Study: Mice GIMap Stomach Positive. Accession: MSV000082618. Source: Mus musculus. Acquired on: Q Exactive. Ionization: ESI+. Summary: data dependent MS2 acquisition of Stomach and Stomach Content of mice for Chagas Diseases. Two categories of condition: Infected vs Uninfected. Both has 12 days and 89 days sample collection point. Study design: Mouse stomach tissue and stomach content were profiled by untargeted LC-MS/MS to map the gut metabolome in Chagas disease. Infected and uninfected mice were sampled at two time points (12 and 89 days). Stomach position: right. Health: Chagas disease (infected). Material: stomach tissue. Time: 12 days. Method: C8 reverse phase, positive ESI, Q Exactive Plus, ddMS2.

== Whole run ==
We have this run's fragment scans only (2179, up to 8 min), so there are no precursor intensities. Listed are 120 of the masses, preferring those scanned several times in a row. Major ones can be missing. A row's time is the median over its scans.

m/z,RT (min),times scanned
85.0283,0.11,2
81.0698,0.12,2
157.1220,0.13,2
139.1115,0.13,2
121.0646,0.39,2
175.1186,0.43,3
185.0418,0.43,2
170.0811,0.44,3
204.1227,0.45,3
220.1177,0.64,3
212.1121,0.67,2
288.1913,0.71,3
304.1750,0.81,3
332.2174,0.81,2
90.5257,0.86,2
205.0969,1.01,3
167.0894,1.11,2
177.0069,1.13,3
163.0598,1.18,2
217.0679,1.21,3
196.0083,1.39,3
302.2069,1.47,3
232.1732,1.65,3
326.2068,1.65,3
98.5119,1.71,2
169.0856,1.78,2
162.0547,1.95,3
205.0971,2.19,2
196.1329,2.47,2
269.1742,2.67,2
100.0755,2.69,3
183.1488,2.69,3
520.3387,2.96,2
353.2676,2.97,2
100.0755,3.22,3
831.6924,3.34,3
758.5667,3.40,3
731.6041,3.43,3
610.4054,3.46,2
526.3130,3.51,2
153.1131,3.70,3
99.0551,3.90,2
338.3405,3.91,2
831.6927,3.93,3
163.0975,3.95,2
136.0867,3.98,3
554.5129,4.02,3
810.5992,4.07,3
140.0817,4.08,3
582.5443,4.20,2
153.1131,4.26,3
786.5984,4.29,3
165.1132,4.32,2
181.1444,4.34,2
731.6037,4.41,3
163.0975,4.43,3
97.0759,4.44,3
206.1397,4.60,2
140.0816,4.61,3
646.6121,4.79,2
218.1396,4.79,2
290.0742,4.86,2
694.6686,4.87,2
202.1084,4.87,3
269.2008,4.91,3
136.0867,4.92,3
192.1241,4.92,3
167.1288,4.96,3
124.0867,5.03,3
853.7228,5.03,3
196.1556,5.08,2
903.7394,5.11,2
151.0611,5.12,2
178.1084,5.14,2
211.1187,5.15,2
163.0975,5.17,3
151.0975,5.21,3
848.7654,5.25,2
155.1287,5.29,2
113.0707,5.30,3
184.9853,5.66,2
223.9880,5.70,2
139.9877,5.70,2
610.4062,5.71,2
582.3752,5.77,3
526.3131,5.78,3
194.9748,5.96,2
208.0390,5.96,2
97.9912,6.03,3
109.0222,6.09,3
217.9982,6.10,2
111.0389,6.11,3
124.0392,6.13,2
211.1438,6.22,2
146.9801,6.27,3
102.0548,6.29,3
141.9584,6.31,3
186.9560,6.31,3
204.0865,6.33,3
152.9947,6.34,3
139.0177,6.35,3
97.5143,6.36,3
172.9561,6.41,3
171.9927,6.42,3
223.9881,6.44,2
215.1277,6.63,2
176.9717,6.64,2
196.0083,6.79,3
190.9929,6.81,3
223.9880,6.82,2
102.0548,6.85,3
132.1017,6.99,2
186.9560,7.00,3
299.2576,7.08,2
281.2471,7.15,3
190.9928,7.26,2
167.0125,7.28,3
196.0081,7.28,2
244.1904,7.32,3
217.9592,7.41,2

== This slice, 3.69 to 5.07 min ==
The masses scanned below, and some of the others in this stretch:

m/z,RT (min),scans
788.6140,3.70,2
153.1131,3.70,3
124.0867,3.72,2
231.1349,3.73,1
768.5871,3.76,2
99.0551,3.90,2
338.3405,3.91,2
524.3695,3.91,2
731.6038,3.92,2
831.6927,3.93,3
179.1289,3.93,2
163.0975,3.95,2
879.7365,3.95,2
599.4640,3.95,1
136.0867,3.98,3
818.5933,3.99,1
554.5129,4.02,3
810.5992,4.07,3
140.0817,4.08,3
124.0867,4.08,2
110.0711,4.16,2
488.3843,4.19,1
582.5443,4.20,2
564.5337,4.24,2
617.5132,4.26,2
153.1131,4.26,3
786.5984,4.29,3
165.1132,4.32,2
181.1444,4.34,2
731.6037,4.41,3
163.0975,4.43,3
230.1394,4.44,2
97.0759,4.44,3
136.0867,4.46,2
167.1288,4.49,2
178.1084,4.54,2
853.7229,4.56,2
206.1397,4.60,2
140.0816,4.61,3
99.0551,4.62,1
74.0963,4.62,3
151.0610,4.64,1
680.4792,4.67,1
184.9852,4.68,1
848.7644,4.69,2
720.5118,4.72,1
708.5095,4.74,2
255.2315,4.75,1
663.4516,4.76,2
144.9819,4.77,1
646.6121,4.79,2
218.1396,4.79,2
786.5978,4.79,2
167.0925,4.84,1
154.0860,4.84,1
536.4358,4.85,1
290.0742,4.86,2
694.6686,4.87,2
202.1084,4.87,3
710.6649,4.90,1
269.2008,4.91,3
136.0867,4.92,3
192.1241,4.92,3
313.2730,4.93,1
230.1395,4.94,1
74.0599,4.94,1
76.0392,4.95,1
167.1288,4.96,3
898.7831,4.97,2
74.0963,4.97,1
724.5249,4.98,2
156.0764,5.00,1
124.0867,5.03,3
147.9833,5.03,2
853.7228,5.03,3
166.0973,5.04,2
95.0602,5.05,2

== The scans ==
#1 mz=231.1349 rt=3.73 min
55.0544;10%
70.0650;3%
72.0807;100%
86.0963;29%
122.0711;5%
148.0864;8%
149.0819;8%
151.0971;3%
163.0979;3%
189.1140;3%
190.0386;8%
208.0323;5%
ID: By mass alone: 149.0819 C7H9N4+, 148.0864 C8H10N3+, 86.0963 C5H12N+, 72.0807 C4H10N+, 55.0544 C4H7+. Formula candidates: C11H15N6+, score 0.39. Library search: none.

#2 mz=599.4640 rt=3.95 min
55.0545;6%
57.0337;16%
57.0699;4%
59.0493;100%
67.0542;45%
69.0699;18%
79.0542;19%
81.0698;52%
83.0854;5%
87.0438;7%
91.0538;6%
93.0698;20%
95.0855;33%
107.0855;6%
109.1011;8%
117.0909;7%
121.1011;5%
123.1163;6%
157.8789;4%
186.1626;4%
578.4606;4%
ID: Best ion formula, uncertain: C36H64NaO5+.
Peak formulas, by exact mass:
123.1163 C9H15+
121.1011 C9H13+
117.0909 C6H13O2+
109.1011 C8H13+
107.0855 C8H11+
95.0855 C7H11+
93.0698 C7H9+
91.0538 C7H7+
87.0438 C4H7O2+
83.0854 C6H11+
81.0698 C6H9+
79.0542 C6H7+
69.0699 C5H9+
67.0542 C5H7+
59.0493 C3H7O+
57.0699 C4H9+
57.0337 C3H5O+
55.0545 C4H7+

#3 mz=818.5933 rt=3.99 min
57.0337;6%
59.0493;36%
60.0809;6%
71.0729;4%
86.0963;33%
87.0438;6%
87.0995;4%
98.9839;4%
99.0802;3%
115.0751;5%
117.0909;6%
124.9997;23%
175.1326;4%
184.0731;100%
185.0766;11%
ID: Likely the lipid PC 36:2;O2 (C44H84NO10P, [M+H]+).
Peak formulas, by exact mass:
184.0731 C5H15NO4P+
124.9997 C2H6O4P+
117.0909 C6H13O2+
115.0751 C6H11O2+
87.0438 C4H7O2+
86.0963 C5H12N+
60.0809 C3H10N+
59.0493 C3H7O+
57.0337 C3H5O+

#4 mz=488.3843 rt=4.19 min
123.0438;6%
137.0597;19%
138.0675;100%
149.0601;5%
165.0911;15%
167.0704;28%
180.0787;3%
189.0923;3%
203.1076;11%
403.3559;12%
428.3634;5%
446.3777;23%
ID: By mass alone: 167.0704 C9H11O3+, 165.0911 C10H13O2+, 137.0597 C8H9O2+, 123.0438 C7H7O2+. Formula candidates: C29H50N3O3+, score 0.22. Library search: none.

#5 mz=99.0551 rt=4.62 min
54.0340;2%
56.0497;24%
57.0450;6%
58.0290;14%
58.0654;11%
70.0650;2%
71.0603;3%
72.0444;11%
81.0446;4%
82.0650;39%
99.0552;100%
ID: The ion is C4H7N2O+.
Peak formulas, by exact mass:
99.0552 C4H7N2O+ precursor
81.0446 C4H5N2+ loss of H2O
72.0444 C3H6NO+ loss of HCN
71.0603 C3H7N2+ loss of CO
58.0290 C2H4NO+ loss of C2H3N
57.0450 C2H5N2+ loss of C2H2O
56.0497 C3H6N+ loss of HNCO

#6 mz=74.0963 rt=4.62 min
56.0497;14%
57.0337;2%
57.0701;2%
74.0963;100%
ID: Best ion formula, uncertain: C4H12N+.

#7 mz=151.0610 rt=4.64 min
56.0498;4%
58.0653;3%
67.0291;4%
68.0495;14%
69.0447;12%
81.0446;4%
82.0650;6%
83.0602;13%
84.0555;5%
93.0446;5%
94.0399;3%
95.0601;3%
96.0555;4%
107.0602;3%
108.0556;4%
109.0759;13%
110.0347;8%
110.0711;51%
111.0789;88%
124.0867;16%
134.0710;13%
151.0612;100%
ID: Best ion formula, uncertain: C6H7N4O+.

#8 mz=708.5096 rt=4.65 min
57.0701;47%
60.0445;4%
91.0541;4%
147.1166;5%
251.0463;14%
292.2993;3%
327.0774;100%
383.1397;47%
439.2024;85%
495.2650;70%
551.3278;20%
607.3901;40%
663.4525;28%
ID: Losses from the precursor: C2H7N to 663.4525. By mass alone: 147.1166 C11H15+, 57.0701 C4H9+. No formula scored well. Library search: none.

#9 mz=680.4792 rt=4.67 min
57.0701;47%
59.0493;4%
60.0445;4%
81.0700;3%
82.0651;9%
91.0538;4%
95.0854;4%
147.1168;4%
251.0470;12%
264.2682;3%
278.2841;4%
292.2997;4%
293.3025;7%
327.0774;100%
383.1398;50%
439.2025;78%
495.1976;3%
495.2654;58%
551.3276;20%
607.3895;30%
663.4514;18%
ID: Likely Tris(2,4-di-tert-butylphenyl)phosphate, CC(C)(C)c1ccc(OP(=O)(Oc2ccc(C(C)(C)C)cc2C(C)(C)C)Oc2ccc(C(C)(C)C)cc2C(C)(C)C)c(C(C)(C)C)c1 (C42H63O4P, [M+NH4]+).
Peak formulas, by exact mass:
663.4514 C42H64O4P+ loss of NH3
607.3895 C38H56O4P+ loss of C4H11N
551.3276 C34H48O4P+
495.2654 C30H40O4P+
439.2025 C26H32O4P+
383.1398 C22H24O4P+
327.0774 C18H16O4P+
251.0470 C12H12O4P+
147.1168 C11H15+
95.0854 C7H11+
57.0701 C4H9+ (piece *C(C)(C)C)
Ranked candidates for C42H63O4P [M+NH4]+:
Tris(2,4-di-tert-butylphenyl)phosphate, CC(C)(C)c1ccc(OP(=O)(Oc2ccc(C(C)(C)C)cc2C(C)(C)C)Oc2ccc(C(C)(C)C)cc2C(C)(C)C)c(C(C)(C)C)c1 (0.73)
not listed (0.27)

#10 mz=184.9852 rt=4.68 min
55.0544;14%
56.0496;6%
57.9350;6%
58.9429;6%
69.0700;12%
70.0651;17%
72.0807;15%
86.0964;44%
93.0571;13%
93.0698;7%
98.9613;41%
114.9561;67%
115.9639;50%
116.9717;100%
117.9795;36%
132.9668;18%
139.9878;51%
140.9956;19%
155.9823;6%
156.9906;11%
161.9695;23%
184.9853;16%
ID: Likely inorganic or metal-containing ion.

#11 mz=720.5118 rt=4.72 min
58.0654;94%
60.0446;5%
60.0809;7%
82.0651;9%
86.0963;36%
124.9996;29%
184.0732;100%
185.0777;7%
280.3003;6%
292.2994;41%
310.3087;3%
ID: By mass alone: 86.0963 C5H12N+, 82.0651 C5H8N+, 60.0809 C3H10N+, 58.0654 C3H8N+. No formula scored well. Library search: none.

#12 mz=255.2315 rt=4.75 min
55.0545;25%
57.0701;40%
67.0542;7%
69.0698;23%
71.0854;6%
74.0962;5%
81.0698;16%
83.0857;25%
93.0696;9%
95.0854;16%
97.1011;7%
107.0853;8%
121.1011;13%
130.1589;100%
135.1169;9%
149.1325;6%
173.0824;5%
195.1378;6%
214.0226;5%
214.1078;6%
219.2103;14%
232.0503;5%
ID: The ion is C16H31O2+.
Peak formulas, by exact mass:
219.2103 C16H27+ loss of 2 H2O
135.1169 C10H15+
121.1011 C9H13+
107.0853 C8H11+
97.1011 C7H13+
95.0854 C7H11+
93.0696 C7H9+
83.0857 C6H11+
81.0698 C6H9+
71.0854 C5H11+
69.0698 C5H9+
67.0542 C5H7+
57.0701 C4H9+
55.0545 C4H7+

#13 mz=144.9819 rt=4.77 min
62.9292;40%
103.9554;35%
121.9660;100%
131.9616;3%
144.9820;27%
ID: Likely inorganic or metal-containing ion.

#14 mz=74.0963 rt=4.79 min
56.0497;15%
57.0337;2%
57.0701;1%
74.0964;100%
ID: Best ion formula, uncertain: C4H12N+.

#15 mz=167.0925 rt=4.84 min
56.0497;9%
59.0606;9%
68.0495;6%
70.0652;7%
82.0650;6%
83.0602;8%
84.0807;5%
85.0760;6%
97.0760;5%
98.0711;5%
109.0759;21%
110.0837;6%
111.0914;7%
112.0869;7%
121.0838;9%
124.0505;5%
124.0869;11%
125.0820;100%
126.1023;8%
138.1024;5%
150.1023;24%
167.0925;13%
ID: C7H11N4O+; most likely C7H10N4O as [M+H]+. No structure assigned.
Peak formulas, by exact mass:
167.0925 C7H11N4O+ precursor
125.0820 C5H9N4+ loss of C2H2O
124.0869 C6H10N3+ loss of HNCO
124.0505 C5H6N3O+ loss of C2H5N
112.0869 C5H10N3+ loss of C2HNO
111.0914 C6H11N2+ loss of CN2O
109.0759 C6H9N2+ loss of CH2N2O
98.0711 C4H8N3+ loss of C3H3NO
97.0760 C5H9N2+ loss of C2H2N2O
85.0760 C4H9N2+ loss of C3H2N2O
84.0807 C5H10N+ loss of C2HN3O
83.0602 C4H7N2+ loss of C3H4N2O
82.0650 C5H8N+ loss of C2H3N3O
70.0652 C4H8N+ loss of C3H3N3O
68.0495 C4H6N+ loss of C3H5N3O
59.0606 C2H7N2+
56.0497 C3H6N+
Ranked candidates for C7H10N4O [M+H]+:
CC(=O)Nc1nc(C)nc(C)n1 (in silico) (0.09)
CC(=O)Nc1nnc(C)c(C)n1 (in silico) (0.05)
N-(4-amino-2-methylpyrimidin-5-yl)acetamide, CC(=O)Nc1cnc(C)nc1N (0.04)
not listed (0.82)

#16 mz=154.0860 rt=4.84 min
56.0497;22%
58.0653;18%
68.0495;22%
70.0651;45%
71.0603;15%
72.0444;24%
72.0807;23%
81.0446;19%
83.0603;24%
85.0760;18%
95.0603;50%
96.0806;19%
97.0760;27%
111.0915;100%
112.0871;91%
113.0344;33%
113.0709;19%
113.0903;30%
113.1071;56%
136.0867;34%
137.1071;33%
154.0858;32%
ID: Best ion formula, uncertain: C8H12NO2+.

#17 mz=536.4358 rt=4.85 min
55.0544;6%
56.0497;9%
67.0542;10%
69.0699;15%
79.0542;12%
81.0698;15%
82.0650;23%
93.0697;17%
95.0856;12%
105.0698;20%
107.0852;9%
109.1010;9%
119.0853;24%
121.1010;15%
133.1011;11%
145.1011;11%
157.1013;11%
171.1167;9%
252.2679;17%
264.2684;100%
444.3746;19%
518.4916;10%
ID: By mass alone: 171.1167 C13H15+, 157.1013 C12H13+, 145.1011 C11H13+, 133.1011 C10H13+, 121.1010 C9H13+, 119.0853 C9H11+, 109.1010 C8H13+, 107.0852 C8H11+, 105.0698 C8H9+, 95.0856 C7H11+, 93.0697 C7H9+, 82.0650 C5H8N+, 81.0698 C6H9+, 79.0542 C6H7+, 69.0699 C5H9+, 67.0542 C5H7+, 56.0497 C3H6N+, 55.0544 C4H7+. No formula scored well. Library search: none.

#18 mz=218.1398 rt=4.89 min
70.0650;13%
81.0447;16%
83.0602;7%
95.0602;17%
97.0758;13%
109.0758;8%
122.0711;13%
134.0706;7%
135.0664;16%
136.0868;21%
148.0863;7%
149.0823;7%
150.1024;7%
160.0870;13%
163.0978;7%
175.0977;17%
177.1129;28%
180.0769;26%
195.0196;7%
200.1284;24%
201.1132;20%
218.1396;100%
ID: The ion is C11H16N5+. A better scan would help confirm this.
Peak formulas, by exact mass:
218.1396 C11H16N5+ precursor
201.1132 C11H13N4+ loss of NH3
175.0977 C9H11N4+ loss of C2H5N
163.0978 C8H11N4+ loss of C3H5N
160.0870 C9H10N3+ loss of C2H6N2
150.1024 C8H12N3+ loss of C3H4N2
149.0823 C7H9N4+ loss of C4H7N
148.0863 C8H10N3+ loss of C3H6N2
136.0868 C7H10N3+ loss of C4H6N2
135.0664 C6H7N4+ loss of C5H9N
134.0706 C7H8N3+ loss of C4H8N2
122.0711 C6H8N3+ loss of C5H8N2
109.0758 C6H9N2+
97.0758 C5H9N2+
95.0602 C5H7N2+
83.0602 C4H7N2+
81.0447 C4H5N2+
70.0650 C4H8N+

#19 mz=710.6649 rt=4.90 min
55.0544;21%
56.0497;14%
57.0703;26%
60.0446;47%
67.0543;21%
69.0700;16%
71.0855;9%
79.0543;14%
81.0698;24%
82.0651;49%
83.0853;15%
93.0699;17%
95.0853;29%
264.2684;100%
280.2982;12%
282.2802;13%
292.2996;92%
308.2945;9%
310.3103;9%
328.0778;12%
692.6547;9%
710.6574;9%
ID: A weak lead: Cer 44:1;O4, C44H87NO5, [M+H]+.
Peak formulas, by exact mass:
710.6574 C44H88NO5+ precursor
692.6547 C44H86NO4+ loss of H2O
310.3103 C20H40NO+
308.2945 C20H38NO+
292.2996 C20H38N+
264.2684 C18H34N+
95.0853 C7H11+
93.0699 C7H9+
83.0853 C6H11+
82.0651 C5H8N+
81.0698 C6H9+
79.0543 C6H7+
71.0855 C5H11+
69.0700 C5H9+
67.0543 C5H7+
60.0446 C2H6NO+
57.0703 C4H9+
56.0497 C3H6N+
55.0544 C4H7+

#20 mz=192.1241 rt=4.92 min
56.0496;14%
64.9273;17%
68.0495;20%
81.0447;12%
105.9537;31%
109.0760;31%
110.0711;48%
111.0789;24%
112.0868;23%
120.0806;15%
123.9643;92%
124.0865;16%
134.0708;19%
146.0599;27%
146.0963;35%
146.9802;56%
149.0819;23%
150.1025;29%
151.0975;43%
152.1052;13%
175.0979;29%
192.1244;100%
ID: Best ion formula, uncertain: C9H14N5+.
Peak formulas, by exact mass:
192.1244 C9H14N5+ precursor
175.0979 C9H11N4+ loss of NH3
152.1052 C7H12N4+•
151.0975 C7H11N4+ loss of C2H3N
150.1025 C8H12N3+ loss of CH2N2
149.0819 C7H9N4+ loss of C2H5N
134.0708 C7H8N3+ loss of C2H6N2
124.0865 C6H10N3+ loss of C3H4N2
112.0868 C5H10N3+ loss of C4H4N2
110.0711 C5H8N3+ loss of C4H6N2
109.0760 C6H9N2+ loss of C3H5N3
81.0447 C4H5N2+
68.0495 C4H6N+
56.0496 C3H6N+

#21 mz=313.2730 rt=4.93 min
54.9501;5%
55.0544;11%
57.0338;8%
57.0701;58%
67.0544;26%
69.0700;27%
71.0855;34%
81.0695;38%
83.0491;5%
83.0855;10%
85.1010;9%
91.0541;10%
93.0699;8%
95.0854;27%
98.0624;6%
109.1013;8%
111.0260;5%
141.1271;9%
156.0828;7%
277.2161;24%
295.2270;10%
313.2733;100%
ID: C19H37O3+; most likely C19H36O3 as [M+H]+. No structure assigned.
Peak formulas, by exact mass:
313.2733 C19H37O3+ precursor
141.1271 C9H17O+
109.1013 C8H13+
95.0854 C7H11+
93.0699 C7H9+
91.0541 C7H7+
85.1010 C6H13+
83.0855 C6H11+
83.0491 C5H7O+
81.0695 C6H9+
71.0855 C5H11+
69.0700 C5H9+
67.0544 C5H7+
57.0701 C4H9+
57.0338 C3H5O+
55.0544 C4H7+

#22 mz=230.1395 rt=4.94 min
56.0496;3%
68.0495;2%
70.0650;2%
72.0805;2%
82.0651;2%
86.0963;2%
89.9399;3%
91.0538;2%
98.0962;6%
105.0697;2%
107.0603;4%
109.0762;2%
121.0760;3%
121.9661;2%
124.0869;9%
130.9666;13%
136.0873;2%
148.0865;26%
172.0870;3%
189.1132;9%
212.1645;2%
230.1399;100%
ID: Best ion formula, uncertain: C12H16N5+.
Peak formulas, by exact mass:
230.1399 C12H16N5+ precursor
189.1132 C10H13N4+ loss of C2H3N
172.0870 C10H10N3+ loss of C2H6N2
148.0865 C8H10N3+ loss of C4H6N2
136.0873 C7H10N3+ loss of C5H6N2
124.0869 C6H10N3+
121.0760 C7H9N2+
109.0762 C6H9N2+
107.0603 C6H7N2+
105.0697 C8H9+
98.0962 C6H12N+
91.0538 C7H7+
86.0963 C5H12N+
82.0651 C5H8N+
72.0805 C4H10N+
70.0650 C4H8N+
68.0495 C4H6N+
56.0496 C3H6N+

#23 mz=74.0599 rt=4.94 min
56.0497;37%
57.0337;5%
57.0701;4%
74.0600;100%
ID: [M+H]+ of C3H7NO; best candidate, uncertain: Aminoacetone, CC(=O)CN.
Peak formulas, by exact mass:
74.0600 C3H8NO+ precursor
57.0337 C3H5O+ loss of NH3
56.0497 C3H6N+ loss of H2O
Ranked candidates for C3H7NO [M+H]+:
Aminoacetone, CC(=O)CN (0.52)
not listed (0.48)

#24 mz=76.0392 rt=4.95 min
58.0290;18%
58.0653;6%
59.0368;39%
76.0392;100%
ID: C2H6NO2+; most likely C2H5NO2 as [M+H]+. No structure assigned.
Peak formulas, by exact mass:
76.0392 C2H6NO2+ precursor
58.0290 C2H4NO+ loss of H2O
Ranked candidates for C2H5NO2 [M+H]+:
aci-nitroethane, CC=[N+]([O-])O (0.22)
Acetohydroxamic acid, CC(=O)NO (0.11)
N-hydroxy-N-methylformamide, CN(O)C=O (0.04)
N-methoxymethanimine oxide, C=[N+]([O-])OC (0.03)
not listed (0.60)

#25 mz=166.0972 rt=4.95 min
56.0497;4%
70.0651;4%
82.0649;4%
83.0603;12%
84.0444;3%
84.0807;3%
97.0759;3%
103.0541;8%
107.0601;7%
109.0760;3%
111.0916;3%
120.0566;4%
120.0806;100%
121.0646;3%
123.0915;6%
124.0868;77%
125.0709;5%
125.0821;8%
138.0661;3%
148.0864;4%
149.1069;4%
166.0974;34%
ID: C8H12N3O+; most likely C8H11N3O as [M+H]+. No structure assigned.

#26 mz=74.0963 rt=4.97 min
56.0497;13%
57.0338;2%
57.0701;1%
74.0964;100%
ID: Best ion formula, uncertain: C4H12N+.

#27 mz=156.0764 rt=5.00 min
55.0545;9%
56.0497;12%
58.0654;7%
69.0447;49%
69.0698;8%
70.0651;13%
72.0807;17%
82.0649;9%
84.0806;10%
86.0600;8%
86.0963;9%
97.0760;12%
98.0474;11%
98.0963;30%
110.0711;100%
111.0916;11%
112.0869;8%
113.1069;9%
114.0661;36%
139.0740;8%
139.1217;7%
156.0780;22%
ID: Likely histidine, NC(Cc1c[nH]cn1)C(=O)O (C6H9N3O2, [M+H]+).
Peak formulas, by exact mass:
156.0780 C6H10N3O2+ precursor
114.0661 C4H8N3O+ loss of C2H2O
112.0869 C5H10N3+ loss of CO2
110.0711 C5H8N3+ histidine immonium
97.0760 C5H9N2+ loss of CHNO2
86.0600 C4H8NO+ loss of C2H2N2O
84.0806 C5H10N+ loss of CN2O2
82.0649 C5H8N+ loss of CH2N2O2
72.0807 C4H10N+ loss of C2N2O2
70.0651 C4H8N+ loss of C2H2N2O2
69.0698 C5H9+ loss of CHN3O2
69.0447 C3H5N2+ loss of C3H5NO2
58.0654 C3H8N+ loss of C3H2N2O2
56.0497 C3H6N+
55.0545 C4H7+
Ranked candidates for C6H9N3O2 [M+H]+:
histidine, NC(Cc1c[nH]cn1)C(=O)O (0.72)
not listed (0.28)

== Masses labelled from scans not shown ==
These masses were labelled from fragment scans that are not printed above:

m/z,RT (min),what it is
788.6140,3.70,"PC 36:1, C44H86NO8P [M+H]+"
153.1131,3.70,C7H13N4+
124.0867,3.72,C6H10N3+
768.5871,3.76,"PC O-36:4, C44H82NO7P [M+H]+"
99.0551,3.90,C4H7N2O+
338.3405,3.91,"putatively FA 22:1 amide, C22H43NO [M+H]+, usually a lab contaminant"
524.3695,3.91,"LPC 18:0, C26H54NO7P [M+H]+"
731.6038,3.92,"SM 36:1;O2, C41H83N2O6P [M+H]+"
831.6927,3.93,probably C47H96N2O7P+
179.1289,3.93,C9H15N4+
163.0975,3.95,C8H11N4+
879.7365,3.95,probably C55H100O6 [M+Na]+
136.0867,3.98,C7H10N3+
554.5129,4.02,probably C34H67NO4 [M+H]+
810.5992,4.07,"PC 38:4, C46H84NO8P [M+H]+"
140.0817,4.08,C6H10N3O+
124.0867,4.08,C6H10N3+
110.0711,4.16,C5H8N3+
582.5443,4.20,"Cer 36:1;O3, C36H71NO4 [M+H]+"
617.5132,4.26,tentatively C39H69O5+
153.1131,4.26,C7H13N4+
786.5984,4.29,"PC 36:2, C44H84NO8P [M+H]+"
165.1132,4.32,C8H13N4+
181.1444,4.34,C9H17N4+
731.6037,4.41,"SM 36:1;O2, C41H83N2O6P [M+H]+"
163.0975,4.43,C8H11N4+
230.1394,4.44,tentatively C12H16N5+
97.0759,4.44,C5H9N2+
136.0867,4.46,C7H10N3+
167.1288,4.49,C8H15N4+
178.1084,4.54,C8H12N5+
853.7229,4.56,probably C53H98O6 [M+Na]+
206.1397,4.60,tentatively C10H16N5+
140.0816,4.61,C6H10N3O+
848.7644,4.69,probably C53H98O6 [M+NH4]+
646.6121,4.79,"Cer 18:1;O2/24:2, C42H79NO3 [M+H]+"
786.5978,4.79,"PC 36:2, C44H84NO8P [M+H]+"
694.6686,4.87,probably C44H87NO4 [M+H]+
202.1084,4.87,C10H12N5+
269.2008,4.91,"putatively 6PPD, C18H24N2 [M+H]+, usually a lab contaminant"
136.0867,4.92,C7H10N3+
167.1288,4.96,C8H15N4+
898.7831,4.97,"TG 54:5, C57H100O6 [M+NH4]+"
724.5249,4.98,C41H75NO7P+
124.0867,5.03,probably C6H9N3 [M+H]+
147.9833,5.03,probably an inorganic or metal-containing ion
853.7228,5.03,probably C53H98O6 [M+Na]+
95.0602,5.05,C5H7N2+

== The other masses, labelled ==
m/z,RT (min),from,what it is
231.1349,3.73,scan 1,unknown
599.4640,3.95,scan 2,tentatively C36H64NaO5+
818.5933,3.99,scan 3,"likely PC 36:2;O2, C44H84NO10P [M+H]+"
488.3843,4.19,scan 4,unknown
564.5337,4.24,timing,probably [M+H-H2O]+ of the molecule that gives 582.5443 (Cer 36:1;O3)
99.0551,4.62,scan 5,C4H7N2O+
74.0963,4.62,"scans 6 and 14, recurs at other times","tentatively C4H12N+ (perhaps background, or a peak's tail)"
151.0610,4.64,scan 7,tentatively C6H7N4O+
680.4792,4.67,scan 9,"likely Tris(2,4-di-tert-butylphenyl)phosphate, C42H63O4P [M+NH4]+, usually a lab contaminant"
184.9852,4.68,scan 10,probably an inorganic or metal-containing ion
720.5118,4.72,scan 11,unknown
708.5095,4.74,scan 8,unknown
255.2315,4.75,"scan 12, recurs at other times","C16H31O2+ (perhaps background, or a peak's tail)"
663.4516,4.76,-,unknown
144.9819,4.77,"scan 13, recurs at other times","probably an inorganic or metal-containing ion (perhaps background, or a peak's tail)"
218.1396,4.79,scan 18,probably C11H16N5+
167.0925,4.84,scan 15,probably C7H10N4O [M+H]+
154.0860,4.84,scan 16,tentatively C8H12NO2+
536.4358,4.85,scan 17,unknown
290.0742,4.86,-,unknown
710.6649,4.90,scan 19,"tentatively Cer 44:1;O4, C44H87NO5 [M+H]+"
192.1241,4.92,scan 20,tentatively C9H14N5+
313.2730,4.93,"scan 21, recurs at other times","probably C19H36O3 [M+H]+ (perhaps background, or a peak's tail)"
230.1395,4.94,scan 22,tentatively C12H16N5+
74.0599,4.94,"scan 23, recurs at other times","tentatively Aminoacetone, C3H7NO [M+H]+ (perhaps background, or a peak's tail)"
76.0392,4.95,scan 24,probably C2H5NO2 [M+H]+
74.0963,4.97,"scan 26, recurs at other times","tentatively C4H12N+ (perhaps background, or a peak's tail)"
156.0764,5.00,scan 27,"likely histidine, C6H9N3O2 [M+H]+"
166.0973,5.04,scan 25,probably C8H11N3O [M+H]+

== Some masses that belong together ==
- At 4.20 min, 2 masses probably come from one molecule, Cer 36:1;O3 (C36H71NO4): 582.5443 [M+H]+ and 564.5337 [M+H-H2O]+.